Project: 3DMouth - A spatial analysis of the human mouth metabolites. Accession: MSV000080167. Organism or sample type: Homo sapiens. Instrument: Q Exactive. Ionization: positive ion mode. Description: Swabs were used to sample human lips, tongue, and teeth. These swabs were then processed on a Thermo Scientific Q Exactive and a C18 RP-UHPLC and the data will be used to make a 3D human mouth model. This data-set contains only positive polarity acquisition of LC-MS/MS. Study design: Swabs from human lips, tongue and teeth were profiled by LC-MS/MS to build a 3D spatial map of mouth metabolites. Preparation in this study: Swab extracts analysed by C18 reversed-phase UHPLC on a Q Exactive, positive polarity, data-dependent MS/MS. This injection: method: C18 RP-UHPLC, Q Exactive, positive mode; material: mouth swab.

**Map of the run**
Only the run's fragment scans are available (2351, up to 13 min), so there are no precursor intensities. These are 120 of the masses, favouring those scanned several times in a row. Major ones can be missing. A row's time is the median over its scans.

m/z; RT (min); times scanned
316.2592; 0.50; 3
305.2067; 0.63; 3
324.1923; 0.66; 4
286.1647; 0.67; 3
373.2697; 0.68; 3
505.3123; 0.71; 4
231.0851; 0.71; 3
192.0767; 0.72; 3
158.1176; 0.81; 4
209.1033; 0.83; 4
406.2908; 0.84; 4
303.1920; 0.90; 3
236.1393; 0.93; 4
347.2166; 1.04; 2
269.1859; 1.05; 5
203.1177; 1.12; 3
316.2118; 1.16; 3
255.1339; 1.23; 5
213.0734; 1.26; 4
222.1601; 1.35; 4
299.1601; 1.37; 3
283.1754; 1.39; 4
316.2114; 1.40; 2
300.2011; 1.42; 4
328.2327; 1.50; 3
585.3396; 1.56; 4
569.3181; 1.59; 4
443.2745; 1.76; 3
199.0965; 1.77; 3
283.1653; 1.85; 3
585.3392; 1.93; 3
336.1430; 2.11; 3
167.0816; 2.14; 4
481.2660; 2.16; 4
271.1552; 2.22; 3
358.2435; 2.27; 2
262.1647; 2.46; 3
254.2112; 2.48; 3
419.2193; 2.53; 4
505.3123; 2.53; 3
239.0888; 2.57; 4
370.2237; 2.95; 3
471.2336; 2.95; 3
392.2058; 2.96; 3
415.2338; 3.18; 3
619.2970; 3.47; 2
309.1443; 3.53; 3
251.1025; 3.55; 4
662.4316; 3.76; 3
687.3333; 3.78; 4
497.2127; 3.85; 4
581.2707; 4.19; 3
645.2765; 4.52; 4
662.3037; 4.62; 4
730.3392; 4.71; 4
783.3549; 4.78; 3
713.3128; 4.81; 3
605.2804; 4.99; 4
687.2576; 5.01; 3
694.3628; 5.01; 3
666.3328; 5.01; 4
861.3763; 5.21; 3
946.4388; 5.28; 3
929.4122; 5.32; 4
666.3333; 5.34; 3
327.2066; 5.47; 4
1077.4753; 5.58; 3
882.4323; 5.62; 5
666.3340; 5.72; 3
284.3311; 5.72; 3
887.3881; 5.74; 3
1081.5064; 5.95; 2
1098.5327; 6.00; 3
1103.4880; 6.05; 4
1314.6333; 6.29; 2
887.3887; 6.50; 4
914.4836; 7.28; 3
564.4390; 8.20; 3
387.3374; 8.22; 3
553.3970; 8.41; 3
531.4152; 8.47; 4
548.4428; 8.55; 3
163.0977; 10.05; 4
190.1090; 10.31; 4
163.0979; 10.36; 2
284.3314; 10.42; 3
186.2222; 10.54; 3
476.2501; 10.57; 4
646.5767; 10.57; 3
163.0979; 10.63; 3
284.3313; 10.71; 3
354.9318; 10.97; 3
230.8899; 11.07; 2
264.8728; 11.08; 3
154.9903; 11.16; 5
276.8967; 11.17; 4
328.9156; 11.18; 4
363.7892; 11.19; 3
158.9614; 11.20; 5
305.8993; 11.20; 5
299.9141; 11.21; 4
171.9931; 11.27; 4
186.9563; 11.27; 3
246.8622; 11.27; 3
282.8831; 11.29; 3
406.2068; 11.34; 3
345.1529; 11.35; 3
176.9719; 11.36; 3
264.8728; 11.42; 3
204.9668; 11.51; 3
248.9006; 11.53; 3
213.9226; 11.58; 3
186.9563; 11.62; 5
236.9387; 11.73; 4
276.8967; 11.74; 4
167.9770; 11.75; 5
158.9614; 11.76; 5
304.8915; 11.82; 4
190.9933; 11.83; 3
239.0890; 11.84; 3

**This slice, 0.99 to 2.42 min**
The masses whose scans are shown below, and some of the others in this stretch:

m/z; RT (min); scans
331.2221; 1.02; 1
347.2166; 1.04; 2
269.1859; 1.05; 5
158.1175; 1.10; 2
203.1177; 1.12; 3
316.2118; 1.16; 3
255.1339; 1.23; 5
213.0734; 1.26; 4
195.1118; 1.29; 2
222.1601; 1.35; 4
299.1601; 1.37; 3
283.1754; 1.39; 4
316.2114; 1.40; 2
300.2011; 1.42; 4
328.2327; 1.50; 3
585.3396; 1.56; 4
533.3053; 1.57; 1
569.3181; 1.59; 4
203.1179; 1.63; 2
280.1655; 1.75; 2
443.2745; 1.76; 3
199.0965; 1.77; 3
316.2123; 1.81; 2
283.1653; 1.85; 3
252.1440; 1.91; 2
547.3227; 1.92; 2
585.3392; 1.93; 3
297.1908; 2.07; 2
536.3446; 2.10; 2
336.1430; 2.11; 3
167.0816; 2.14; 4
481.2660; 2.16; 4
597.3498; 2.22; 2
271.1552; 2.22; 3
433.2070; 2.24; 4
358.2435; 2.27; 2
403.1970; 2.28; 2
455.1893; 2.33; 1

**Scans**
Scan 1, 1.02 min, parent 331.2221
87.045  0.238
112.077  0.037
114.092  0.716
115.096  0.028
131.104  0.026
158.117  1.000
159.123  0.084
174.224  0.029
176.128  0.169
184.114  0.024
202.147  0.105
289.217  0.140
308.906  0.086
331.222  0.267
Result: Low-mass fragments fit 87.045 C4H7O2+. Ranked ion formulas (unconfirmed): C16H31N2O5+, score 0.49. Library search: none.

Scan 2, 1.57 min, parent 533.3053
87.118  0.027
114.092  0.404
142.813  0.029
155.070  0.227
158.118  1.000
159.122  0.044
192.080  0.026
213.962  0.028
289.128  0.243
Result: Ranked ion formulas (unconfirmed): C29H45N2O5S+, score 0.11. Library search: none.

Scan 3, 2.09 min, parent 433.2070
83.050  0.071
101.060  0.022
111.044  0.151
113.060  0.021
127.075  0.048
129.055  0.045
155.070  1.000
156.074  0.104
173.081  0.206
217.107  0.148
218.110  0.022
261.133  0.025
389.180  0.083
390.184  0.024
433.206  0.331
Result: Tentatively 1,4,7,14,17,20-hexaoxacyclohexacosane-8,13,21,26-tetrone, O=C1CCCCC(=O)OCCOCCOC(=O)CCCCC(=O)OCCOCCO1 (C20H32O10, [M+H]+). Confidence 0.67. Class: Carboxylic acids and derivatives.
Assigned peaks: 83.050 = C5H7O+; 111.044 = C6H7O2+; 127.075 = C7H11O2+; 129.055 = C6H9O3+; 173.081 = C8H13O4+; 217.107 = C10H17O5+; 389.180 = C18H29O9+ loss of C2H4O; 433.206 = precursor
Candidates for C20H32O10 [M+H]+, with the chance of each: 67% 1,4,7,14,17,20-hexaoxacyclohexacosane-8,13,21,26-tetrone, O=C1CCCCC(=O)OCCOCCOC(=O)CCCCC(=O)OCCOCCO1; 33% something else

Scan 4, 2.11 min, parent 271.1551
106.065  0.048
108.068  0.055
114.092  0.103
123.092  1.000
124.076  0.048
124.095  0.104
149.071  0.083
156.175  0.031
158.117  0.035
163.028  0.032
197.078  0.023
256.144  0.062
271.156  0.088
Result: Tentative composition C15H19N4O+. Confidence 0.54.
Assigned peaks: 106.065 = C7H8N+; 114.092 = C6H12NO+; 123.092 = C7H11N2+; 124.076 = C7H10NO+; 149.071 = C8H9N2O+; 271.156 = precursor
Candidates for C15H18N4O [M+H]+, with the chance of each: 23% 1,3-bis(5-amino-2-methylphenyl)urea, Cc1ccc(N)cc1NC(=O)Nc1cc(N)ccc1C; 7% 1,3-bis(3-amino-4-methylphenyl)urea, Cc1ccc(NC(=O)Nc2ccc(C)c(N)c2)cc1N; 70% something else

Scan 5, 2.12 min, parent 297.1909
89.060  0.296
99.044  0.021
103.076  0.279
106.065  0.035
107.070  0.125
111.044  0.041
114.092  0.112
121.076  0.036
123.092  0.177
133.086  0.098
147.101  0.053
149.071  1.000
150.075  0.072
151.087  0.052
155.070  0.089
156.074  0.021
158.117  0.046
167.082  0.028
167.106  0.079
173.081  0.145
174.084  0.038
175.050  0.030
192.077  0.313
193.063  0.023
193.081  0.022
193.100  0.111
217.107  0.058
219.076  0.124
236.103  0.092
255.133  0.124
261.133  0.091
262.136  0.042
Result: Composition C13H29O7+; not identified further. This scan alone may not settle the call. Much of the strong signal is not assigned to this ion.

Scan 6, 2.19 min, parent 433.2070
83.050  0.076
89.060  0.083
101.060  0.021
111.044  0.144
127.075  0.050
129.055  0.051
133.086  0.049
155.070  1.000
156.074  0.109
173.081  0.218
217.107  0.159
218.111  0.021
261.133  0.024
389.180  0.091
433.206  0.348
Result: Tentatively 1,4,7,14,17,20-hexaoxacyclohexacosane-8,13,21,26-tetrone, O=C1CCCCC(=O)OCCOCCOC(=O)CCCCC(=O)OCCOCCO1 (C20H32O10, [M+H]+). Confidence 0.67. Class: Carboxylic acids and derivatives.
Assigned peaks: 83.050 = C5H7O+; 89.060 = C4H9O2+; 111.044 = C6H7O2+; 127.075 = C7H11O2+; 129.055 = C6H9O3+; 133.086 = C6H13O3+; 173.081 = C8H13O4+; 217.107 = C10H17O5+; 389.180 = C18H29O9+ loss of C2H4O; 433.206 = precursor
Candidates for C20H32O10 [M+H]+, with the chance of each: 67% 1,4,7,14,17,20-hexaoxacyclohexacosane-8,13,21,26-tetrone, O=C1CCCCC(=O)OCCOCCOC(=O)CCCCC(=O)OCCOCCO1; 33% something else

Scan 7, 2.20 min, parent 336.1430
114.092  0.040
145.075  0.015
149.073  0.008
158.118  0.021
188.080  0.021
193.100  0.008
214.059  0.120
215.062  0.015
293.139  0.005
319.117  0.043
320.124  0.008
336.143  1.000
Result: C16H19N5NaO2+; most likely C16H19N5O2 as [M+Na]+. No structure assigned. Confidence 0.89.
Assigned peaks: 114.092 = C6H12NO+; 149.073 = C8H9N2O+; 158.118 = C8H16NO2+; 188.080 = C8H11N3NaO+; 214.059 = C9H9N3NaO2+; 293.139 = C15H18N4NaO+ loss of HNCO; 319.117 = C16H16N4NaO2+ loss of NH3; 336.143 = precursor

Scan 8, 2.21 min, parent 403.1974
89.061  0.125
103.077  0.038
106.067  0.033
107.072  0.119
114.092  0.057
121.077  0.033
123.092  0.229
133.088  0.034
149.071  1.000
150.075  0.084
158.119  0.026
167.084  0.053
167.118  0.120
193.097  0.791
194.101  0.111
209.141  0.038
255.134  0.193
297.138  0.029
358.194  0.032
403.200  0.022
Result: Low-mass fragments fit 89.061 C4H9O2+. Ranked ion formulas (unconfirmed): C20H27N4O5+, score 0.22. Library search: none.

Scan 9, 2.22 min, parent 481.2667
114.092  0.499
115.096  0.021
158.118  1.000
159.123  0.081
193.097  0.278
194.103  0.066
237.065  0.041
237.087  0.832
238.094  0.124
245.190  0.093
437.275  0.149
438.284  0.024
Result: Tentative composition C20H42NaO11+. Another ion of the same compound would help confirm this. Much of the strong signal is not assigned to this ion.

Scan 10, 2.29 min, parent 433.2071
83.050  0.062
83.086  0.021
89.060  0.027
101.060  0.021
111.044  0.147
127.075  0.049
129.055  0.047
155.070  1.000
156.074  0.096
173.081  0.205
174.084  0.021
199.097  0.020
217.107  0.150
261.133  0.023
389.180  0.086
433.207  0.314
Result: Tentatively 1,4,7,14,17,20-hexaoxacyclohexacosane-8,13,21,26-tetrone, O=C1CCCCC(=O)OCCOCCOC(=O)CCCCC(=O)OCCOCCO1 (C20H32O10, [M+H]+). Confidence 0.67. Class: Carboxylic acids and derivatives.
Assigned peaks: 83.050 = C5H7O+; 111.044 = C6H7O2+; 127.075 = C7H11O2+; 129.055 = C6H9O3+; 173.081 = C8H13O4+; 217.107 = C10H17O5+; 389.180 = C18H29O9+ loss of C2H4O; 433.207 = precursor
Candidates for C20H32O10 [M+H]+, with the chance of each: 67% 1,4,7,14,17,20-hexaoxacyclohexacosane-8,13,21,26-tetrone, O=C1CCCCC(=O)OCCOCCOC(=O)CCCCC(=O)OCCOCCO1; 33% something else

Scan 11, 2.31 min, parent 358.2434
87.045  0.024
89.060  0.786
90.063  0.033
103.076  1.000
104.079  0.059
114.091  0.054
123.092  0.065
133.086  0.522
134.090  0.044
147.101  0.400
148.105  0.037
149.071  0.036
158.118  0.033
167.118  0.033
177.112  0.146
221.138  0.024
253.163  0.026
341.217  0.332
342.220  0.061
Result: [M+NH4]+ of C15H32O8, probably COCCOCCOCCOCCOCCOCCOCCO. Confidence 0.76. Class: Organooxygen compounds.
Assigned peaks: 89.060 = C4H9O2+; 103.076 = C5H11O2+; 133.086 = C6H13O3+; 147.101 = C7H15O3+; 177.112 = C8H17O4+; 341.217 = C15H33O8+ loss of NH3
Candidates for C15H32O8 [M+NH4]+, with the chance of each: 76% COCCOCCOCCOCCOCCOCCOCCO; 24% something else

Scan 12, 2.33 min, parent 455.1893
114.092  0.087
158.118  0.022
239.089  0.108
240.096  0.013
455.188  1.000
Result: Tentative composition C20H32NaO10+. Another ion of the same compound would help confirm this. Confidence 0.84.

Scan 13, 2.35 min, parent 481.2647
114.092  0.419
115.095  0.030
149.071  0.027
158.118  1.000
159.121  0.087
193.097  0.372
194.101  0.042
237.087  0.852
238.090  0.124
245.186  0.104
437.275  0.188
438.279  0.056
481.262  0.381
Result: Composition C20H42NaO11+; not identified further. Another ion of the same compound would help confirm this.

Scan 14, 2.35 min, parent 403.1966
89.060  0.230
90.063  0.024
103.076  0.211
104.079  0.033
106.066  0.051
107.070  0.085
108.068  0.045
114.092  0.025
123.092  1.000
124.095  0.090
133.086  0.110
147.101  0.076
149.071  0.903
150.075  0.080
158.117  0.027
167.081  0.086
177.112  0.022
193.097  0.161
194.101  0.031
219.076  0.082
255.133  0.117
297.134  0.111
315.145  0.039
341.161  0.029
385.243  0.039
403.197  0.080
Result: Low-mass fragments fit 107.070 C4H11O3+, 89.060 C4H9O2+. Commonly read as 89.060 (polyethylene glycol unit), though other structures fit. No formula scored well. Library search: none.

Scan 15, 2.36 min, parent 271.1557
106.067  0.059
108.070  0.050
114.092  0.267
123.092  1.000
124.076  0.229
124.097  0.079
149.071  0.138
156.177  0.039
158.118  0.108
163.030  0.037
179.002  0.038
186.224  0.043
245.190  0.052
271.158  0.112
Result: C15H19N4O+; most likely C15H18N4O as [M+H]+. No structure assigned. Confidence 0.78. Class: Benzene and substituted derivatives.
Assigned peaks: 106.067 = C7H8N+; 114.092 = C6H12NO+; 123.092 = C7H11N2+; 124.076 = C7H10NO+; 149.071 = C8H9N2O+; 271.158 = precursor
Candidates for C15H18N4O [M+H]+, with the chance of each: 16% 1,3-bis(3-amino-4-methylphenyl)urea, Cc1ccc(NC(=O)Nc2ccc(C)c(N)c2)cc1N; 14% 1,3-bis(5-amino-2-methylphenyl)urea, Cc1ccc(N)cc1NC(=O)Nc1cc(N)ccc1C; 70% something else

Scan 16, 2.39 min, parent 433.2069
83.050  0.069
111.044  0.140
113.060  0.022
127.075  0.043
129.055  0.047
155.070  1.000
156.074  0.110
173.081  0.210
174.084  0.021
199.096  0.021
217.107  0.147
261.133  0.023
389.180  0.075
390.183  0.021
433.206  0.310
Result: Tentatively 1,4,7,14,17,20-hexaoxacyclohexacosane-8,13,21,26-tetrone, O=C1CCCCC(=O)OCCOCCOC(=O)CCCCC(=O)OCCOCCO1 (C20H32O10, [M+H]+). Confidence 0.67. Class: Carboxylic acids and derivatives.
Assigned peaks: 83.050 = C5H7O+; 111.044 = C6H7O2+; 127.075 = C7H11O2+; 129.055 = C6H9O3+; 173.081 = C8H13O4+; 217.107 = C10H17O5+; 389.180 = C18H29O9+ loss of C2H4O; 433.206 = precursor
Candidates for C20H32O10 [M+H]+, with the chance of each: 67% 1,4,7,14,17,20-hexaoxacyclohexacosane-8,13,21,26-tetrone, O=C1CCCCC(=O)OCCOCCOC(=O)CCCCC(=O)OCCOCCO1; 33% something else

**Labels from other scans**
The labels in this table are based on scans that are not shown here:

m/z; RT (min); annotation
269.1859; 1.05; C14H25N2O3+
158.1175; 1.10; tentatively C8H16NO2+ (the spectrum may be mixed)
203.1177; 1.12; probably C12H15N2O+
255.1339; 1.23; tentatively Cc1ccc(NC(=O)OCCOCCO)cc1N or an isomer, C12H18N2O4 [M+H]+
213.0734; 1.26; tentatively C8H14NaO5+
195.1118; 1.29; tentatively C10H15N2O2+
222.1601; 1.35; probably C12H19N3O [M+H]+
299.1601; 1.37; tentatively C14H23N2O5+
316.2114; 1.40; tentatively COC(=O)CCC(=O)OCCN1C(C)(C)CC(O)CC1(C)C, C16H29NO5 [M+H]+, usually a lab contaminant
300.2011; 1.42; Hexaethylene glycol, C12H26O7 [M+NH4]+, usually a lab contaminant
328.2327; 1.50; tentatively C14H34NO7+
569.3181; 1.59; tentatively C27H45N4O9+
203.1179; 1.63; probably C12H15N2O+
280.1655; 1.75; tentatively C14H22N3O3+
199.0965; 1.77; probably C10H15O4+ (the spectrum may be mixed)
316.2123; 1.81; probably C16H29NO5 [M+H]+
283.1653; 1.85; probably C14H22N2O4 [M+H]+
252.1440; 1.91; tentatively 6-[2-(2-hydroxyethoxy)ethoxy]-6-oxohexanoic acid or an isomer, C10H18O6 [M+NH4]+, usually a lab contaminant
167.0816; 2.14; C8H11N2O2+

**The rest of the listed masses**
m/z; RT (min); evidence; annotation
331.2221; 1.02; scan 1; not assigned
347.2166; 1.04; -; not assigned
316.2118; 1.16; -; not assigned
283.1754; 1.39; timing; probably [M+H]+ of the molecule that gives 300.2011 (Hexaethylene glycol), usually a lab contaminant
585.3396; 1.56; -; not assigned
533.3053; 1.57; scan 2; not assigned
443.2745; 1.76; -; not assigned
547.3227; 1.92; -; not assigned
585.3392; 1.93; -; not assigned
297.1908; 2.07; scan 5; probably C13H29O7+ (the spectrum may be mixed), in a PEG-type series, so probably a contaminant
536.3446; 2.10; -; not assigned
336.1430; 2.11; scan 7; probably C16H19N5O2 [M+Na]+
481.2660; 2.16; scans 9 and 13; tentatively C20H42NaO11+ (the spectrum may be mixed)
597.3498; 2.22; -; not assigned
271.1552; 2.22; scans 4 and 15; probably C15H18N4O [M+H]+
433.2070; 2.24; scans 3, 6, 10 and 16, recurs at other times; tentatively 1,4,7,14,17,20-hexaoxacyclohexacosane-8,13,21,26-tetrone, C20H32O10 [M+H]+, usually a lab contaminant (perhaps background, or a peak's tail)
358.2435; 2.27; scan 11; likely COCCOCCOCCOCCOCCOCCOCCO, C15H32O8 [M+NH4]+, usually a lab contaminant
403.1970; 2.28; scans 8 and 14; not assigned
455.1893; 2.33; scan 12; tentatively C20H32NaO10+

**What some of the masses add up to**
- At 1.42 min, 2 masses probably come from one molecule, Hexaethylene glycol (C12H26O7), usually a lab contaminant: 300.2011 [M+NH4]+ and 283.1754 [M+H]+.